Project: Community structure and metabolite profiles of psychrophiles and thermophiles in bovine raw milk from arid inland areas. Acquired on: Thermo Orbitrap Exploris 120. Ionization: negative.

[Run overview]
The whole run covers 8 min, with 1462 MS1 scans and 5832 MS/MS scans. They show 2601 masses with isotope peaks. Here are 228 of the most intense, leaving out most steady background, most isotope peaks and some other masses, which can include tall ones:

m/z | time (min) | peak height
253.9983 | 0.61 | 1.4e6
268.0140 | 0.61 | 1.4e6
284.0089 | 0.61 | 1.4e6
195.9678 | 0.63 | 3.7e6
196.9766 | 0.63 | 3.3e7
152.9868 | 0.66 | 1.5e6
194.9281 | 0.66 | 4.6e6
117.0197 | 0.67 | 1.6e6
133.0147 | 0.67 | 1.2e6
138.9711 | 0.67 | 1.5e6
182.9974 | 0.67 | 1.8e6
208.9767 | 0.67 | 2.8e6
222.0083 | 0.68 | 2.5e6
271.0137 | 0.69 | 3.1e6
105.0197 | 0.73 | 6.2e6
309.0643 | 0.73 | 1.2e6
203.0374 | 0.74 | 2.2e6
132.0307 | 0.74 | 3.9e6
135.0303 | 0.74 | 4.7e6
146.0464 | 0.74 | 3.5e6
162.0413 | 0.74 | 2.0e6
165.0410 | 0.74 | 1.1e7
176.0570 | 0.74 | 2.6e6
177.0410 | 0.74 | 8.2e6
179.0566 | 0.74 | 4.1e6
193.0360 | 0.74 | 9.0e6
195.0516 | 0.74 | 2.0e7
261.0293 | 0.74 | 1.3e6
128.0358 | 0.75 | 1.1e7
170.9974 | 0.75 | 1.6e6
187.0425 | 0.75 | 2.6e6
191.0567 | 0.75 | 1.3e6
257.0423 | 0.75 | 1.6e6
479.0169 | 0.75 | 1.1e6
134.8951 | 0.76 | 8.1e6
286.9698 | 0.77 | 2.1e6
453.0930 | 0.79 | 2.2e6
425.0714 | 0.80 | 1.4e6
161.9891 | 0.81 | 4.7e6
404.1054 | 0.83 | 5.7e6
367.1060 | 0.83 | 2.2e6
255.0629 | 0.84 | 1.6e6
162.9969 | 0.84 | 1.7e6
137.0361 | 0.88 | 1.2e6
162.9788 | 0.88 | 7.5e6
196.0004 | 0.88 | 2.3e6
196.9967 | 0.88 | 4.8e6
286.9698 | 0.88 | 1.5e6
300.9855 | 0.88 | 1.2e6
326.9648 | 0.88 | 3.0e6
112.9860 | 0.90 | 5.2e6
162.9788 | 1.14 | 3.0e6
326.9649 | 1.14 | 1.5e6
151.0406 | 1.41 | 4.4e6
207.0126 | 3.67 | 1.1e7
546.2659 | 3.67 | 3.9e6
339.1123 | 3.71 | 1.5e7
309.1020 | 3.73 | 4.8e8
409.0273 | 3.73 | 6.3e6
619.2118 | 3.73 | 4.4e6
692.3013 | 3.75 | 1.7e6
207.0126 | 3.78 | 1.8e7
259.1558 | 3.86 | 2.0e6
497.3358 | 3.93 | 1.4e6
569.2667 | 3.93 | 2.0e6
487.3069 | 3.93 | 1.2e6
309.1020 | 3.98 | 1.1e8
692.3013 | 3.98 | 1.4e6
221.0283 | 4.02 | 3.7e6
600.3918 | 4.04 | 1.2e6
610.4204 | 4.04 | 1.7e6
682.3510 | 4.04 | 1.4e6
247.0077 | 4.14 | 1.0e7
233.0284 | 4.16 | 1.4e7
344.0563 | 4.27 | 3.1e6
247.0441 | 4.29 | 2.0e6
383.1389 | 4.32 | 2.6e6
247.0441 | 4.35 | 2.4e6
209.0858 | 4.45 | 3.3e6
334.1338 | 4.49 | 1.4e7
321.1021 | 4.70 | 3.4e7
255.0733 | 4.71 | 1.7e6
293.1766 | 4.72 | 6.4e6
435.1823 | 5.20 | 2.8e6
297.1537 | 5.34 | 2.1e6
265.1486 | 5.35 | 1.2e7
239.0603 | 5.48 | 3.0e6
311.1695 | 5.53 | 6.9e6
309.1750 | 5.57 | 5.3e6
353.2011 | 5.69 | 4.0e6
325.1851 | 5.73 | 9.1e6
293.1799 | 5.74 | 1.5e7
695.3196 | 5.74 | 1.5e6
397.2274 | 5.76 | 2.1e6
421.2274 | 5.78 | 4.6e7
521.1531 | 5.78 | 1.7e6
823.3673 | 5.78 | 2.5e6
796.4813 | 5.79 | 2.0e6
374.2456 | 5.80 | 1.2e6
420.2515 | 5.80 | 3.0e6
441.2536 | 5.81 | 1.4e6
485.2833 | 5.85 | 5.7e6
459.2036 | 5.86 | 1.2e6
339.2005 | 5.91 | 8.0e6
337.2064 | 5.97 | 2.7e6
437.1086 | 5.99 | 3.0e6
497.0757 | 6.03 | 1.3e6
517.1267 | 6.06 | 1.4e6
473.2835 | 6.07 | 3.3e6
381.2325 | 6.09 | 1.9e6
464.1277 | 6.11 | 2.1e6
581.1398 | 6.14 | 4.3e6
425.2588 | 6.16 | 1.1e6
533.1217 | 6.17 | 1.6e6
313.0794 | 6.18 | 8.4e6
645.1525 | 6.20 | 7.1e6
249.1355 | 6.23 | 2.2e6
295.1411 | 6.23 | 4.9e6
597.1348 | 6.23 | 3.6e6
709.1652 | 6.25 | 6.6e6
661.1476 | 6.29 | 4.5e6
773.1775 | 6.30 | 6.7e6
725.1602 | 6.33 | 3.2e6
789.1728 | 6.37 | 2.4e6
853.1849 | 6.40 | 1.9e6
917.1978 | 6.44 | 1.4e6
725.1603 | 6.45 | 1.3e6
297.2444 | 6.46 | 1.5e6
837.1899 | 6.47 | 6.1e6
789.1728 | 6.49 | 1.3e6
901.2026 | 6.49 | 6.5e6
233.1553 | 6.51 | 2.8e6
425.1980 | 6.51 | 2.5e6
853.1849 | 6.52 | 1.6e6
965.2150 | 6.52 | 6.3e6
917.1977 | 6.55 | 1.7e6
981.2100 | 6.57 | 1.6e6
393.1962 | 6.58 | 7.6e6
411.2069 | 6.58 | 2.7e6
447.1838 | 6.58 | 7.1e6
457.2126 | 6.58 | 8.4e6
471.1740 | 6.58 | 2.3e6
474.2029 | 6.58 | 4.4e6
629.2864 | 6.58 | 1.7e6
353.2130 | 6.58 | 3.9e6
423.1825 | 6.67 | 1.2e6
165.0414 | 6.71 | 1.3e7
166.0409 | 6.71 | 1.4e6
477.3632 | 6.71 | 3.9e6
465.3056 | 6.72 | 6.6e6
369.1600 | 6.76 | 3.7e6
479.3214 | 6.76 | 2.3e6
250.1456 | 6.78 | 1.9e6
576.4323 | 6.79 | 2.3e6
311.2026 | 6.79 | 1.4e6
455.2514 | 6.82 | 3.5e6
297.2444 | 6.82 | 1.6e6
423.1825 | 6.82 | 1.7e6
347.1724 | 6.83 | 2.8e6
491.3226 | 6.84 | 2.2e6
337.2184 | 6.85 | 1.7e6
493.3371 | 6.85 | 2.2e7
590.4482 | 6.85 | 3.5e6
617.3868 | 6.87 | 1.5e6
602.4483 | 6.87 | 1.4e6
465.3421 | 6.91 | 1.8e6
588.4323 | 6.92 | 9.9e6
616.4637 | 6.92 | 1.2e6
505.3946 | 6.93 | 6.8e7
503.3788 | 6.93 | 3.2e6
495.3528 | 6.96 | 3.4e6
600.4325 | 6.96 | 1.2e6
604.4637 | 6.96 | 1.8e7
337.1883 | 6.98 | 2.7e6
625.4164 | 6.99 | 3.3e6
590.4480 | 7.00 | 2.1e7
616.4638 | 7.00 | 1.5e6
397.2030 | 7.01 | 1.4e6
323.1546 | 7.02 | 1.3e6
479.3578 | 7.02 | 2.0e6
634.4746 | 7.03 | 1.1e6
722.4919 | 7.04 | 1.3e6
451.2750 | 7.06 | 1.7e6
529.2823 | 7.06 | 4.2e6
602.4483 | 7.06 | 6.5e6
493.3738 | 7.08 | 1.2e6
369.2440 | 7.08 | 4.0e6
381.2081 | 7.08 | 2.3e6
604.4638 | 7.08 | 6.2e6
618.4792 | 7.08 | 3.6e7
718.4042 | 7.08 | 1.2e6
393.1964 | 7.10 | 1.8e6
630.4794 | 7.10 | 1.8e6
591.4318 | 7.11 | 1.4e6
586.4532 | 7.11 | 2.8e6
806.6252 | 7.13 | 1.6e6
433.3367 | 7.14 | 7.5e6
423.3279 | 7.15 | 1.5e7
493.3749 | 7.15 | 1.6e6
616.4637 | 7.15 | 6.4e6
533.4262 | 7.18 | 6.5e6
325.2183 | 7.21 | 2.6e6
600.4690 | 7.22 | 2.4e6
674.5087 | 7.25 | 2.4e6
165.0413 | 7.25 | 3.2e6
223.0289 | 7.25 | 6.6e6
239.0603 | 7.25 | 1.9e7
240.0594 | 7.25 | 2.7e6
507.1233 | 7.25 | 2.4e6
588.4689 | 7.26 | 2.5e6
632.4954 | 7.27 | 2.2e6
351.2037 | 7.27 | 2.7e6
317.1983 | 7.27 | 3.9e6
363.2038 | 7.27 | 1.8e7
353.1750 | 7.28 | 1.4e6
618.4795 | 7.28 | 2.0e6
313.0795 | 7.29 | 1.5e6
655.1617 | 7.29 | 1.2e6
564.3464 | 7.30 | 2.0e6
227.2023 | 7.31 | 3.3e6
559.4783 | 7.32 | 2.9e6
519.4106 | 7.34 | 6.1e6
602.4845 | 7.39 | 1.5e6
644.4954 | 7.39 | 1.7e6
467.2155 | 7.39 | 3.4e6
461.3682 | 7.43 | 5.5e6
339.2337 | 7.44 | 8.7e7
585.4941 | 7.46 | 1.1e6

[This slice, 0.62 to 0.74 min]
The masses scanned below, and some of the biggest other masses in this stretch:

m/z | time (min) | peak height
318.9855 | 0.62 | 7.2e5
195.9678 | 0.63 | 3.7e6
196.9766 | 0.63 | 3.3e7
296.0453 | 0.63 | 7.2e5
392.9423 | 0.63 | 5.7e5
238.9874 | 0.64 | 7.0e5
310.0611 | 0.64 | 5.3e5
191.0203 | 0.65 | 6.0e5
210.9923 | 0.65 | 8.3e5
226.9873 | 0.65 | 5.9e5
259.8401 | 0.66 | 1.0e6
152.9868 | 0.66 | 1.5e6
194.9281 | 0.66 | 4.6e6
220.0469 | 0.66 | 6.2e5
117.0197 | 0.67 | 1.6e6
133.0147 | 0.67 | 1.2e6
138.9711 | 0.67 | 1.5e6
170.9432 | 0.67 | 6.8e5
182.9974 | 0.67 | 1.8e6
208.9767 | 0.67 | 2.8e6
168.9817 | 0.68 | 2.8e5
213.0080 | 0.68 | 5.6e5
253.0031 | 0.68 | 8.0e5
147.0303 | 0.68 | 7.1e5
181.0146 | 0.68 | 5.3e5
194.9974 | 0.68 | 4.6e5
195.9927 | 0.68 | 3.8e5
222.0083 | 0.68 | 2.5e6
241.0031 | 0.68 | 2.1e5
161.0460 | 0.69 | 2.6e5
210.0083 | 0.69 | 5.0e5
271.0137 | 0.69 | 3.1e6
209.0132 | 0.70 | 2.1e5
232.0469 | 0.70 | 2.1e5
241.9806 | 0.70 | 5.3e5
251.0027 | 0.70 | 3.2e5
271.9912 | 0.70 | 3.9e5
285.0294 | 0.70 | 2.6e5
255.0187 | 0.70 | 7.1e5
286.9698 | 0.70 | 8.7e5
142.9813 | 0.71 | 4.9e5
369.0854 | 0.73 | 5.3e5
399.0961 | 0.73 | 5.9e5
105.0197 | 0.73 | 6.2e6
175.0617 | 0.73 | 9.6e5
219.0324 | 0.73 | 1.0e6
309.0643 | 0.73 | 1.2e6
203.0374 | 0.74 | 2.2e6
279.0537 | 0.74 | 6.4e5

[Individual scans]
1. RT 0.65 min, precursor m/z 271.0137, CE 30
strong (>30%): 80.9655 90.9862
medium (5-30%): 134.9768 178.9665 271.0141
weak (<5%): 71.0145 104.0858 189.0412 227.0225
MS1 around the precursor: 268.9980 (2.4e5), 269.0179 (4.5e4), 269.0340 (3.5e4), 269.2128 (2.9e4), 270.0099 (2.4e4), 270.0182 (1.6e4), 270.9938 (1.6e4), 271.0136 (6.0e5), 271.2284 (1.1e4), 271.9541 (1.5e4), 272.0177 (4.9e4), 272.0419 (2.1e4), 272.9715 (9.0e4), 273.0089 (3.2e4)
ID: The ion is C7H11O9S-.
Fragment ions: m/z 71.0145 C3H3O2-; m/z 80.9655 HO3S-; m/z 90.9862 C2H3O2S-; m/z 134.9768 C3H3O4S-; m/z 178.9665 C4H3O6S- (loss of C3H8O3); m/z 189.0412 C7H9O6- (loss of H2O3S); m/z 271.0141 C7H11O9S- (precursor)

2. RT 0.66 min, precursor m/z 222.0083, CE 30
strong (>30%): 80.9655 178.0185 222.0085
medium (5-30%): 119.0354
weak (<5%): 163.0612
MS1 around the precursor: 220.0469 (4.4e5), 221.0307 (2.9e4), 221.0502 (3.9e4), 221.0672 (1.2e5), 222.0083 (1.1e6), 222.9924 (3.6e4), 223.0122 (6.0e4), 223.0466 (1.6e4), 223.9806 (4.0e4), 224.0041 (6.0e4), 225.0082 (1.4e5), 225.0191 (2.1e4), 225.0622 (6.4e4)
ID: Ion C6H8NO6S-, likely [M-H]- of C6H9NO6S; structure open.
Candidates for C6H9NO6S [M-H]-, with the chance of each: 3-(sulfomethylcarbamoyl)but-3-enoic acid, C=C(CC(=O)O)C(=O)NCS(=O)(=O)O: 0.07; 5-oxo-1-(sulfomethyl)pyrrolidine-3-carboxylic acid, O=C(O)C1CC(=O)N(CS(=O)(=O)O)C1: 0.04; other: 0.89
Fragment ions: m/z 80.9655 HO3S-; m/z 119.0354 C4H7O4-; m/z 178.0185 C5H8NO4S- (loss of CO2); m/z 222.0085 C6H8NO6S- (precursor)

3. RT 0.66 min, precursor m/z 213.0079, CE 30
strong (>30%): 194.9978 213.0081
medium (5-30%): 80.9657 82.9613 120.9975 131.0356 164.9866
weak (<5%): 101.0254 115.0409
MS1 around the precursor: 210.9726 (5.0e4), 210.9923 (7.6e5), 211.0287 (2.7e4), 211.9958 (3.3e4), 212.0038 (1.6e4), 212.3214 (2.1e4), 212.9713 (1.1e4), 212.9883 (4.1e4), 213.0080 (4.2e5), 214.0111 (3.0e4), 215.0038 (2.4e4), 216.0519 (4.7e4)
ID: Tentative composition C5H9O7S-.
Fragment ions: m/z 80.9657 HO3S-; m/z 101.0254 C4H5O3-; m/z 115.0409 C5H7O3- (loss of H2O4S); m/z 120.9975 C3H5O3S- (loss of C2H4O4); m/z 131.0356 C5H7O4- (loss of H2O3S); m/z 164.9866 C4H5O5S- (loss of CH4O2); m/z 194.9978 C5H7O6S- (loss of H2O); m/z 213.0081 C5H9O7S- (precursor)

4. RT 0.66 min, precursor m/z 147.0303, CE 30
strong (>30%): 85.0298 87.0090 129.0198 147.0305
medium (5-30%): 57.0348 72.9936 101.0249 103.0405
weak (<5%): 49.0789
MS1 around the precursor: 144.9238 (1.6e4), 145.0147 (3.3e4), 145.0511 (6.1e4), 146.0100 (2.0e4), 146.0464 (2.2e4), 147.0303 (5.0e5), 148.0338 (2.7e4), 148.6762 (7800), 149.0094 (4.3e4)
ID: The ion is C5H7O5-. Class: Fatty Acyls.
Fragment ions: m/z 57.0348 C3H5O- (loss of C2H2O4); m/z 72.9936 C2HO3- (loss of C3H6O2); m/z 85.0298 C4H5O2- (loss of CH2O3); m/z 87.0090 C3H3O3- (loss of C2H4O2); m/z 101.0249 C4H5O3- (loss of CH2O2); m/z 103.0405 C4H7O3- (loss of CO2); m/z 129.0198 C5H5O4- (loss of H2O); m/z 147.0305 C5H7O5- (precursor)

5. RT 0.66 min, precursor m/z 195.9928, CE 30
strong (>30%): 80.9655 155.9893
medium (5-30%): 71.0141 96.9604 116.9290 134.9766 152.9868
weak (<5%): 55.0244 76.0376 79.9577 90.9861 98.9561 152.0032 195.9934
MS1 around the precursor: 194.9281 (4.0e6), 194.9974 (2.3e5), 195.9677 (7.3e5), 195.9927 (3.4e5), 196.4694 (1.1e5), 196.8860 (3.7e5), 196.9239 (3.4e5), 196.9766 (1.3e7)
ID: Ion C4H6NO6S-, likely [M-H]- of C4H7NO6S; structure open.
Candidates for C4H7NO6S [M-H]-, with the chance of each: 4-amino-4-oxo-2-sulfobutanoic acid, NC(=O)CC(C(=O)O)S(=O)(=O)O: 0.28; 4-amino-4-oxo-3-sulfobutanoic acid, NC(=O)C(CC(=O)O)S(=O)(=O)O: 0.13; 3-amino-4-oxo-4-sulfobutanoic acid, NC(CC(=O)O)C(=O)S(=O)(=O)O: 0.03; other: 0.56
Fragment ions: m/z 71.0141 C3H3O2-; m/z 80.9655 HO3S-; m/z 96.9604 HO4S- (loss of C4H5NO2); m/z 134.9766 C3H3O4S- (loss of CH3NO2); m/z 152.9868 C3H5O5S- (loss of HNCO); m/z 195.9934 C4H6NO6S- (precursor)

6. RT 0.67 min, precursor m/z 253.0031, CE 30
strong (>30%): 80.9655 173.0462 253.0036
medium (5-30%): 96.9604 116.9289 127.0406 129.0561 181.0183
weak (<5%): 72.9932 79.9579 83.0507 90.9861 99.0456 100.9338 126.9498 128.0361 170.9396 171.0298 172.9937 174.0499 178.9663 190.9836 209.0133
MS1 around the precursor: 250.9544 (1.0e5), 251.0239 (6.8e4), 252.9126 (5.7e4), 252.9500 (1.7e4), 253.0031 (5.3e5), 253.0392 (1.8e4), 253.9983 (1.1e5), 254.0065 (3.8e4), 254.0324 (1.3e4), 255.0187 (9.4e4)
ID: Ion C7H9O8S-, likely [M-H]- of C7H10O8S; structure open.
Fragment ions: m/z 80.9655 HO3S-; m/z 96.9604 HO4S-; m/z 127.0406 C6H7O3-; m/z 129.0561 C6H9O3-; m/z 173.0462 C7H9O5- (loss of SO3); m/z 181.0183 C5H9O5S- (loss of C2O3); m/z 209.0133 C6H9O6S- (loss of CO2); m/z 253.0036 C7H9O8S- (precursor)

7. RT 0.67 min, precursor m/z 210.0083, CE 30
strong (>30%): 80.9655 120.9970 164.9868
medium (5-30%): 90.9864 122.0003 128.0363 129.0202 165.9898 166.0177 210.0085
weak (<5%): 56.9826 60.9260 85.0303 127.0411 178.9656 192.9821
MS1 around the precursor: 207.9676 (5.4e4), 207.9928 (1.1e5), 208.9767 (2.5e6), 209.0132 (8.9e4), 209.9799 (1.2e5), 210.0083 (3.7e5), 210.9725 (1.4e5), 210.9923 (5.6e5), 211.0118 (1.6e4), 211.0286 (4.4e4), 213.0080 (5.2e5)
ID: Tentative composition C5H8NO6S-.
Fragment ions: m/z 80.9655 HO3S-; m/z 85.0303 C4H5O2-; m/z 90.9864 C2H3O2S-; m/z 120.9970 C3H5O3S- (loss of C2H3NO3); m/z 128.0363 C5H6NO3- (loss of H2O3S); m/z 129.0202 C5H5O4- (loss of H3NO2S); m/z 164.9868 C4H5O5S- (loss of CH3NO); m/z 166.0177 C4H8NO4S- (loss of CO2); m/z 210.0085 C5H8NO6S- (precursor)

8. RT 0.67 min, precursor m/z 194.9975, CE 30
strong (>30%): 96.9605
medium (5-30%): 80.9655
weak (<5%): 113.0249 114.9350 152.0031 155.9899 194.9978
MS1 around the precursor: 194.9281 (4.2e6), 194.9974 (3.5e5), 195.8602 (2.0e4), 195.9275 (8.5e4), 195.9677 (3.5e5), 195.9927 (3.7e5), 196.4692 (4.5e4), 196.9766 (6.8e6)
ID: Appears at about the same time as scan 3, whose fragments include this mass, so it may be a piece broken off in the ion source. Without that clue: The ion is C5H7O6S-.
Candidates for C5H8O6S [M-H]-, with the chance of each: 2-[(sulfooxy)methyl]but-2-enoic acid, CC=C(COS(=O)(=O)O)C(=O)O: 0.17; 3-methyl-4-(sulfooxy)but-2-enoic acid, CC(=CC(=O)O)COS(=O)(=O)O: 0.07; other: 0.76
Fragment ions: m/z 80.9655 HO3S-; m/z 96.9605 HO4S- (loss of C5H6O2); m/z 194.9978 C5H7O6S- (precursor)

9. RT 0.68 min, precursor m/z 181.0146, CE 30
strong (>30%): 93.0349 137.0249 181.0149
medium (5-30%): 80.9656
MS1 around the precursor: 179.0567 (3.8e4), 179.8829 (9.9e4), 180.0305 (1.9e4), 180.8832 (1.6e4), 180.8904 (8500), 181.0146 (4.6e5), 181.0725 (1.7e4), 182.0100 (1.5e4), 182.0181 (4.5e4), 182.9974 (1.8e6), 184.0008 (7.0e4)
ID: Ion C8H5O5-, likely [M-H]- of C8H6O5; structure open.
Candidates for C8H6O5 [M-H]-, with the chance of each: 2-hydroxyisophthalic acid, O=C(O)c1cccc(C(=O)O)c1O: 0.35; 3-Hydroxyphthalic acid, O=C(O)c1cccc(O)c1C(=O)O: 0.15; 4-Hydroxyisophthalic acid, O=C(O)c1ccc(O)c(C(=O)O)c1: 0.10; other: 0.40
Fragment ions: m/z 93.0349 C6H5O- (loss of C2O4); m/z 137.0249 C7H5O3- (loss of CO2); m/z 181.0149 C8H5O5- (precursor)

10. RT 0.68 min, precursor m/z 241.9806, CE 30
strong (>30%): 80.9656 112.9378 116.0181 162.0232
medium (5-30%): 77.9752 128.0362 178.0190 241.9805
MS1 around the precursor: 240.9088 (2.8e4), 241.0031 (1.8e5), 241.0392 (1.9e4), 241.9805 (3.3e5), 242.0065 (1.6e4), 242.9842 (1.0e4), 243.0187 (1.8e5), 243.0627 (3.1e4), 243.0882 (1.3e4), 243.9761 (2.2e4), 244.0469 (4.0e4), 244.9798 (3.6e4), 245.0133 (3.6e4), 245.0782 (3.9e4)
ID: Ion C5H8NO6S2-, likely [M-H]- of C5H9NO6S2; structure open. Class: Carboxylic acids and derivatives.
Candidates for C5H9NO6S2 [M-H]-, with the chance of each: CC(=O)NC(CSS(=O)(=O)O)C(=O)O (in silico): 0.22; other: 0.78
Fragment ions: m/z 80.9656 HO3S-; m/z 112.9378 HO3S2-; m/z 116.0181 C4H6NOS-; m/z 128.0362 C5H6NO3-; m/z 162.0232 C5H8NO3S- (loss of SO3); m/z 178.0190 C5H8NO4S- (loss of O2S); m/z 241.9805 C5H8NO6S2- (precursor)

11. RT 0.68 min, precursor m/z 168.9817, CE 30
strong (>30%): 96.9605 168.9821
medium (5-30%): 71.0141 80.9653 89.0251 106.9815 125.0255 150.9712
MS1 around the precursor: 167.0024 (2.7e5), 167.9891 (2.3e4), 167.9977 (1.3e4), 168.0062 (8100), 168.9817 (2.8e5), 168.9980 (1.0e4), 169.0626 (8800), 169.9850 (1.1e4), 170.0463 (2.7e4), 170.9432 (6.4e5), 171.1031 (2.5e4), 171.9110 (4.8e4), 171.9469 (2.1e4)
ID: Ion C3H5O6S-, likely [M-H]- of C3H6O6S; structure open. Class: Organic sulfuric acids and derivatives.
Candidates for C3H6O6S [M-H]-, with the chance of each: 2-O-sulfolactic acid, CC(OS(=O)(=O)O)C(=O)O: 0.34; Glycerone sulfate, O=C(CO)COS(=O)(=O)O: 0.04; (1-hydroxy-3-oxopropan-2-yl) hydrogen sulfate, O=CC(CO)OS(=O)(=O)O: 0.04; other: 0.58
Fragment ions: m/z 71.0141 C3H3O2- (loss of H2O4S); m/z 80.9653 HO3S- (loss of C3H4O3); m/z 89.0251 C3H5O3- (loss of SO3); m/z 96.9605 HO4S- (loss of C3H4O2); m/z 106.9815 C2H3O3S- (loss of CH2O3); m/z 150.9712 C3H3O5S- (loss of H2O); m/z 168.9821 C3H5O6S- (precursor)

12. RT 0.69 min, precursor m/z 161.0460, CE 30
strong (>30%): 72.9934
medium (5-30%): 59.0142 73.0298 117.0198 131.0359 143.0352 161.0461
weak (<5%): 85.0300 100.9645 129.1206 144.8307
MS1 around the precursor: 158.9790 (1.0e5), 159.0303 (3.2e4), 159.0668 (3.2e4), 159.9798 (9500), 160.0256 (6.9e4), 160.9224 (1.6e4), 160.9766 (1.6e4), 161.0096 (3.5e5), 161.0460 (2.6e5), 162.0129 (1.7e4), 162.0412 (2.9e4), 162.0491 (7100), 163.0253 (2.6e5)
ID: The ion is C6H9O5-.
Fragment ions: m/z 59.0142 C2H3O2-; m/z 72.9934 C2HO3- (loss of C4H8O2); m/z 73.0298 C3H5O2- (loss of C3H4O3); m/z 85.0300 C4H5O2- (loss of C2H4O3); m/z 117.0198 C4H5O4- (loss of C2H4O); m/z 131.0359 C5H7O4- (loss of CH2O); m/z 143.0352 C6H7O4- (loss of H2O); m/z 161.0461 C6H9O5- (precursor)

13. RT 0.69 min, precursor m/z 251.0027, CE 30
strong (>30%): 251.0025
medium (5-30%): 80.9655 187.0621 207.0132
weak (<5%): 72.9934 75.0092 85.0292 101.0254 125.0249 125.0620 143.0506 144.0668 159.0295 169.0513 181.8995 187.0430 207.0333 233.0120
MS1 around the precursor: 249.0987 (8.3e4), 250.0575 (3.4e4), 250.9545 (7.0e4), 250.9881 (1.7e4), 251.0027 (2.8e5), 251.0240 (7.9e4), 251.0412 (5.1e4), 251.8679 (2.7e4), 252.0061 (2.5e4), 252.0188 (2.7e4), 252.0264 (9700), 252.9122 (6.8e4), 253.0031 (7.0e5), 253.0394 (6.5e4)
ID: Ion C11H7O5S-, likely [M-H]- of C11H8O5S; structure open.
Candidates for C11H8O5S [M-H]-, with the chance of each: 4-sulfonaphthalene-2-carboxylic acid, O=C(O)c1cc(S(=O)(=O)O)c2ccccc2c1 (in silico): 0.10; 2-sulfonaphthalene-1-carboxylic acid, O=C(O)c1c(S(=O)(=O)O)ccc2ccccc12: 0.04; 3-sulfonaphthalene-1-carboxylic acid, O=C(O)c1cc(S(=O)(=O)O)cc2ccccc12 (in silico): 0.03; other: 0.83
Fragment ions: m/z 72.9934 C2HO3-; m/z 80.9655 HO3S-; m/z 143.0506 C10H7O-; m/z 207.0132 C10H7O3S- (loss of CO2); m/z 251.0025 C11H7O5S- (precursor)

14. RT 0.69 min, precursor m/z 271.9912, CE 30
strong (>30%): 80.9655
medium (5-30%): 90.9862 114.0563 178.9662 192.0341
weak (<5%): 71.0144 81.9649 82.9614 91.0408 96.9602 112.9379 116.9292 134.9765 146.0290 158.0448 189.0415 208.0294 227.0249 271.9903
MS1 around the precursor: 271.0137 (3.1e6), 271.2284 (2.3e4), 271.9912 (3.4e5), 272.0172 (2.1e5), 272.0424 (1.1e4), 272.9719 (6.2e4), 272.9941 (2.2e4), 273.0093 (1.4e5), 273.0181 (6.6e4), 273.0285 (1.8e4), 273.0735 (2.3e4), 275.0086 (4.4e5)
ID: Ion C6H10NO7S2-, likely [M-H]- of C6H11NO7S2; structure open.
Candidates for C6H11NO7S2 [M-H]-, with the chance of each: 2-amino-3-(1-carboxy-2-sulfoethyl)sulfanylpropanoic acid, NC(CSC(CS(=O)(=O)O)C(=O)O)C(=O)O: 0.12; other: 0.88
Fragment ions: m/z 71.0144 C3H3O2-; m/z 80.9655 HO3S-; m/z 90.9862 C2H3O2S-; m/z 114.0563 C5H8NO2-; m/z 146.0290 C5H8NO2S-; m/z 178.9662 C4H3O6S- (loss of C2H7NOS); m/z 192.0341 C6H10NO4S- (loss of SO3); m/z 271.9903 C6H10NO7S2- (precursor)

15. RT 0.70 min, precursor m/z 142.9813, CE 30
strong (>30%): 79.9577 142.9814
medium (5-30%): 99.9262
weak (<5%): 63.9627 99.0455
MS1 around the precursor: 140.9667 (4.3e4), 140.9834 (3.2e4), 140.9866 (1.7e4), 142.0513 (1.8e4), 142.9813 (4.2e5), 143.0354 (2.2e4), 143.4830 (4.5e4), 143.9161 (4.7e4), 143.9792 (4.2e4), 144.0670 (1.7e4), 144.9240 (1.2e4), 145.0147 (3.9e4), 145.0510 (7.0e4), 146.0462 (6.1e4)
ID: Ion C5H3O3S-, likely [M-H]- of C5H4O3S; structure open.

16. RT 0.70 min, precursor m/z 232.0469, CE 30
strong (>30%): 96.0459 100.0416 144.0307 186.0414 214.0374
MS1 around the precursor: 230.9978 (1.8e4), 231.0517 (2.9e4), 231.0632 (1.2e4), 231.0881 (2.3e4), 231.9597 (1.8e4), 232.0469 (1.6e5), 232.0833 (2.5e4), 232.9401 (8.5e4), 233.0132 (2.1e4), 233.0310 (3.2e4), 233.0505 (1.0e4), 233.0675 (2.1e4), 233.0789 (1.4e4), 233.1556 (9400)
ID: The ion is C8H10NO7-.
Fragment ions: m/z 96.0459 C5H6NO-; m/z 100.0416 C4H6NO2-; m/z 144.0307 C5H6NO4- (loss of C3H4O3); m/z 186.0414 C7H8NO5- (loss of CH2O2); m/z 214.0374 C8H8NO6- (loss of H2O)

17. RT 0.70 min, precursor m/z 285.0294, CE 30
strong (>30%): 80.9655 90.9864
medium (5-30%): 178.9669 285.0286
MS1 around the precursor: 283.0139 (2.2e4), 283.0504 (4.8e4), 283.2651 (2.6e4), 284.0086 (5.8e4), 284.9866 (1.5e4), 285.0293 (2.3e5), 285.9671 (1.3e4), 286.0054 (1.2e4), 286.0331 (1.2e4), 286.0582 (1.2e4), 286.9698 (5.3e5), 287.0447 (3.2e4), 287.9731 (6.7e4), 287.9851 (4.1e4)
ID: Tentative composition C8H13O9S-. Another ion of the same compound would help confirm this.
Fragment ions: m/z 80.9655 HO3S-; m/z 90.9864 C2H3O2S-; m/z 178.9669 C4H3O6S-; m/z 285.0286 C8H13O9S- (precursor)

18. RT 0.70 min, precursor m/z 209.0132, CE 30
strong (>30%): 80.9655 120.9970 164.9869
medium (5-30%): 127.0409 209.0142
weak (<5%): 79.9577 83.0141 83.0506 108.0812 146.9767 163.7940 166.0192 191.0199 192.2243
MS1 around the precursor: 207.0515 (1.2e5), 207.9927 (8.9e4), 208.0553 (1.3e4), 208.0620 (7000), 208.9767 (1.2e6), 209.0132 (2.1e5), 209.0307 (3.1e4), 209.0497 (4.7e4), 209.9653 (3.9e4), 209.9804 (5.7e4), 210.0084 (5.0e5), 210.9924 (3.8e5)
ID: Ion C6H9O6S-, likely [M-H]- of C6H10O6S; structure open.
Candidates for C6H10O6S [M-H]-, with the chance of each: 4-hydroxy-2-(sulfomethylidene)pentanoic acid, CC(O)CC(=CS(=O)(=O)O)C(=O)O: 0.10; other: 0.90
Fragment ions: m/z 80.9655 HO3S-; m/z 83.0141 C4H3O2-; m/z 120.9970 C3H5O3S- (loss of C3H4O3); m/z 127.0409 C6H7O3- (loss of H2O3S); m/z 146.9767 C4H3O4S- (loss of C2H6O2); m/z 164.9869 C4H5O5S- (loss of C2H4O); m/z 209.0142 C6H9O6S- (precursor)

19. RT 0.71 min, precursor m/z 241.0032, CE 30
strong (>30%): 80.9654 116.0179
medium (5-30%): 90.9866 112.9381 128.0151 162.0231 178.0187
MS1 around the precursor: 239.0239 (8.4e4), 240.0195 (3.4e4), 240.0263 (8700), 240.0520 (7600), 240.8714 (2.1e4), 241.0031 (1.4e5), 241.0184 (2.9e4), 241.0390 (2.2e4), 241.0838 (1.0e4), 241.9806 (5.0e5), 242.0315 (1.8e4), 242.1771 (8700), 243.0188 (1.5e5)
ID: The ion is C6H9O8S-. Another ion of the same compound would help confirm this.

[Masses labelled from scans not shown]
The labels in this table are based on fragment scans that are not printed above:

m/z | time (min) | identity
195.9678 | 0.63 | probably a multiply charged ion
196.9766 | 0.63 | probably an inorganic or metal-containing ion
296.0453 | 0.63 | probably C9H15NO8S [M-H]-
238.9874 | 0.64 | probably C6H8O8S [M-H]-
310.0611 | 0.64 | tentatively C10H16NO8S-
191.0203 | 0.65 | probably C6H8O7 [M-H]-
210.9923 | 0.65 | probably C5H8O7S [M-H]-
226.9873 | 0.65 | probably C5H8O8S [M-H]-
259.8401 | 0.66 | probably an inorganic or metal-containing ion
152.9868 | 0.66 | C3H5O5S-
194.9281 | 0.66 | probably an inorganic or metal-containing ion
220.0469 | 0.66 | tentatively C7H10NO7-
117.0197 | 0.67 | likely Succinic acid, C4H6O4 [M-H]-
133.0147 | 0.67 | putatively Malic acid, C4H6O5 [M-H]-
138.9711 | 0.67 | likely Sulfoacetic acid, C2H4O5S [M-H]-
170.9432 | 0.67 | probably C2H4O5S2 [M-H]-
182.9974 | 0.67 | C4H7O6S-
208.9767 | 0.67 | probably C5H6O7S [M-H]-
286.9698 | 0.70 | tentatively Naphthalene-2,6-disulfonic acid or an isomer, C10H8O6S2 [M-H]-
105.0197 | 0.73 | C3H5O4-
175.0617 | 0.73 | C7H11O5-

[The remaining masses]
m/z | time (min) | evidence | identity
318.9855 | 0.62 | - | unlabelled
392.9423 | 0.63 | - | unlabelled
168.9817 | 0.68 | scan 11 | probably C3H6O6S [M-H]-
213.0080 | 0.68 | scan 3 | tentatively C5H9O7S-
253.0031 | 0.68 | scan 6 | probably C7H10O8S [M-H]-
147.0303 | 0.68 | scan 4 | C5H7O5-
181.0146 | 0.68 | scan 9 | probably C8H6O5 [M-H]-
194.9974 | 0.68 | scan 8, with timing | C5H7O6S-, probably an in-source fragment of the molecule that gives 213.0080 (tentatively C5H9O7S-)
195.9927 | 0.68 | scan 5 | probably C4H7NO6S [M-H]-
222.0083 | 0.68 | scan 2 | probably C6H9NO6S [M-H]-
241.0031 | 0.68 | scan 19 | probably C6H9O8S-
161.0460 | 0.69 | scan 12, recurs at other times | C6H9O5- (perhaps background, or a peak's tail)
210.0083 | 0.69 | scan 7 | tentatively C5H8NO6S-
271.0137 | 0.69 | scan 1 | C7H11O9S-
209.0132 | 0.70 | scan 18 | probably C6H10O6S [M-H]-
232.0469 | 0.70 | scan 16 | C8H10NO7-
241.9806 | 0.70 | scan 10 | probably C5H9NO6S2 [M-H]-
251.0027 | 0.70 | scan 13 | probably C11H8O5S [M-H]-
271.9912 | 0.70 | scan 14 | probably C6H11NO7S2 [M-H]-
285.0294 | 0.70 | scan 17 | tentatively C8H13O9S-
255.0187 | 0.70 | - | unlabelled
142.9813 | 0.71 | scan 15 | probably C5H4O3S [M-H]-
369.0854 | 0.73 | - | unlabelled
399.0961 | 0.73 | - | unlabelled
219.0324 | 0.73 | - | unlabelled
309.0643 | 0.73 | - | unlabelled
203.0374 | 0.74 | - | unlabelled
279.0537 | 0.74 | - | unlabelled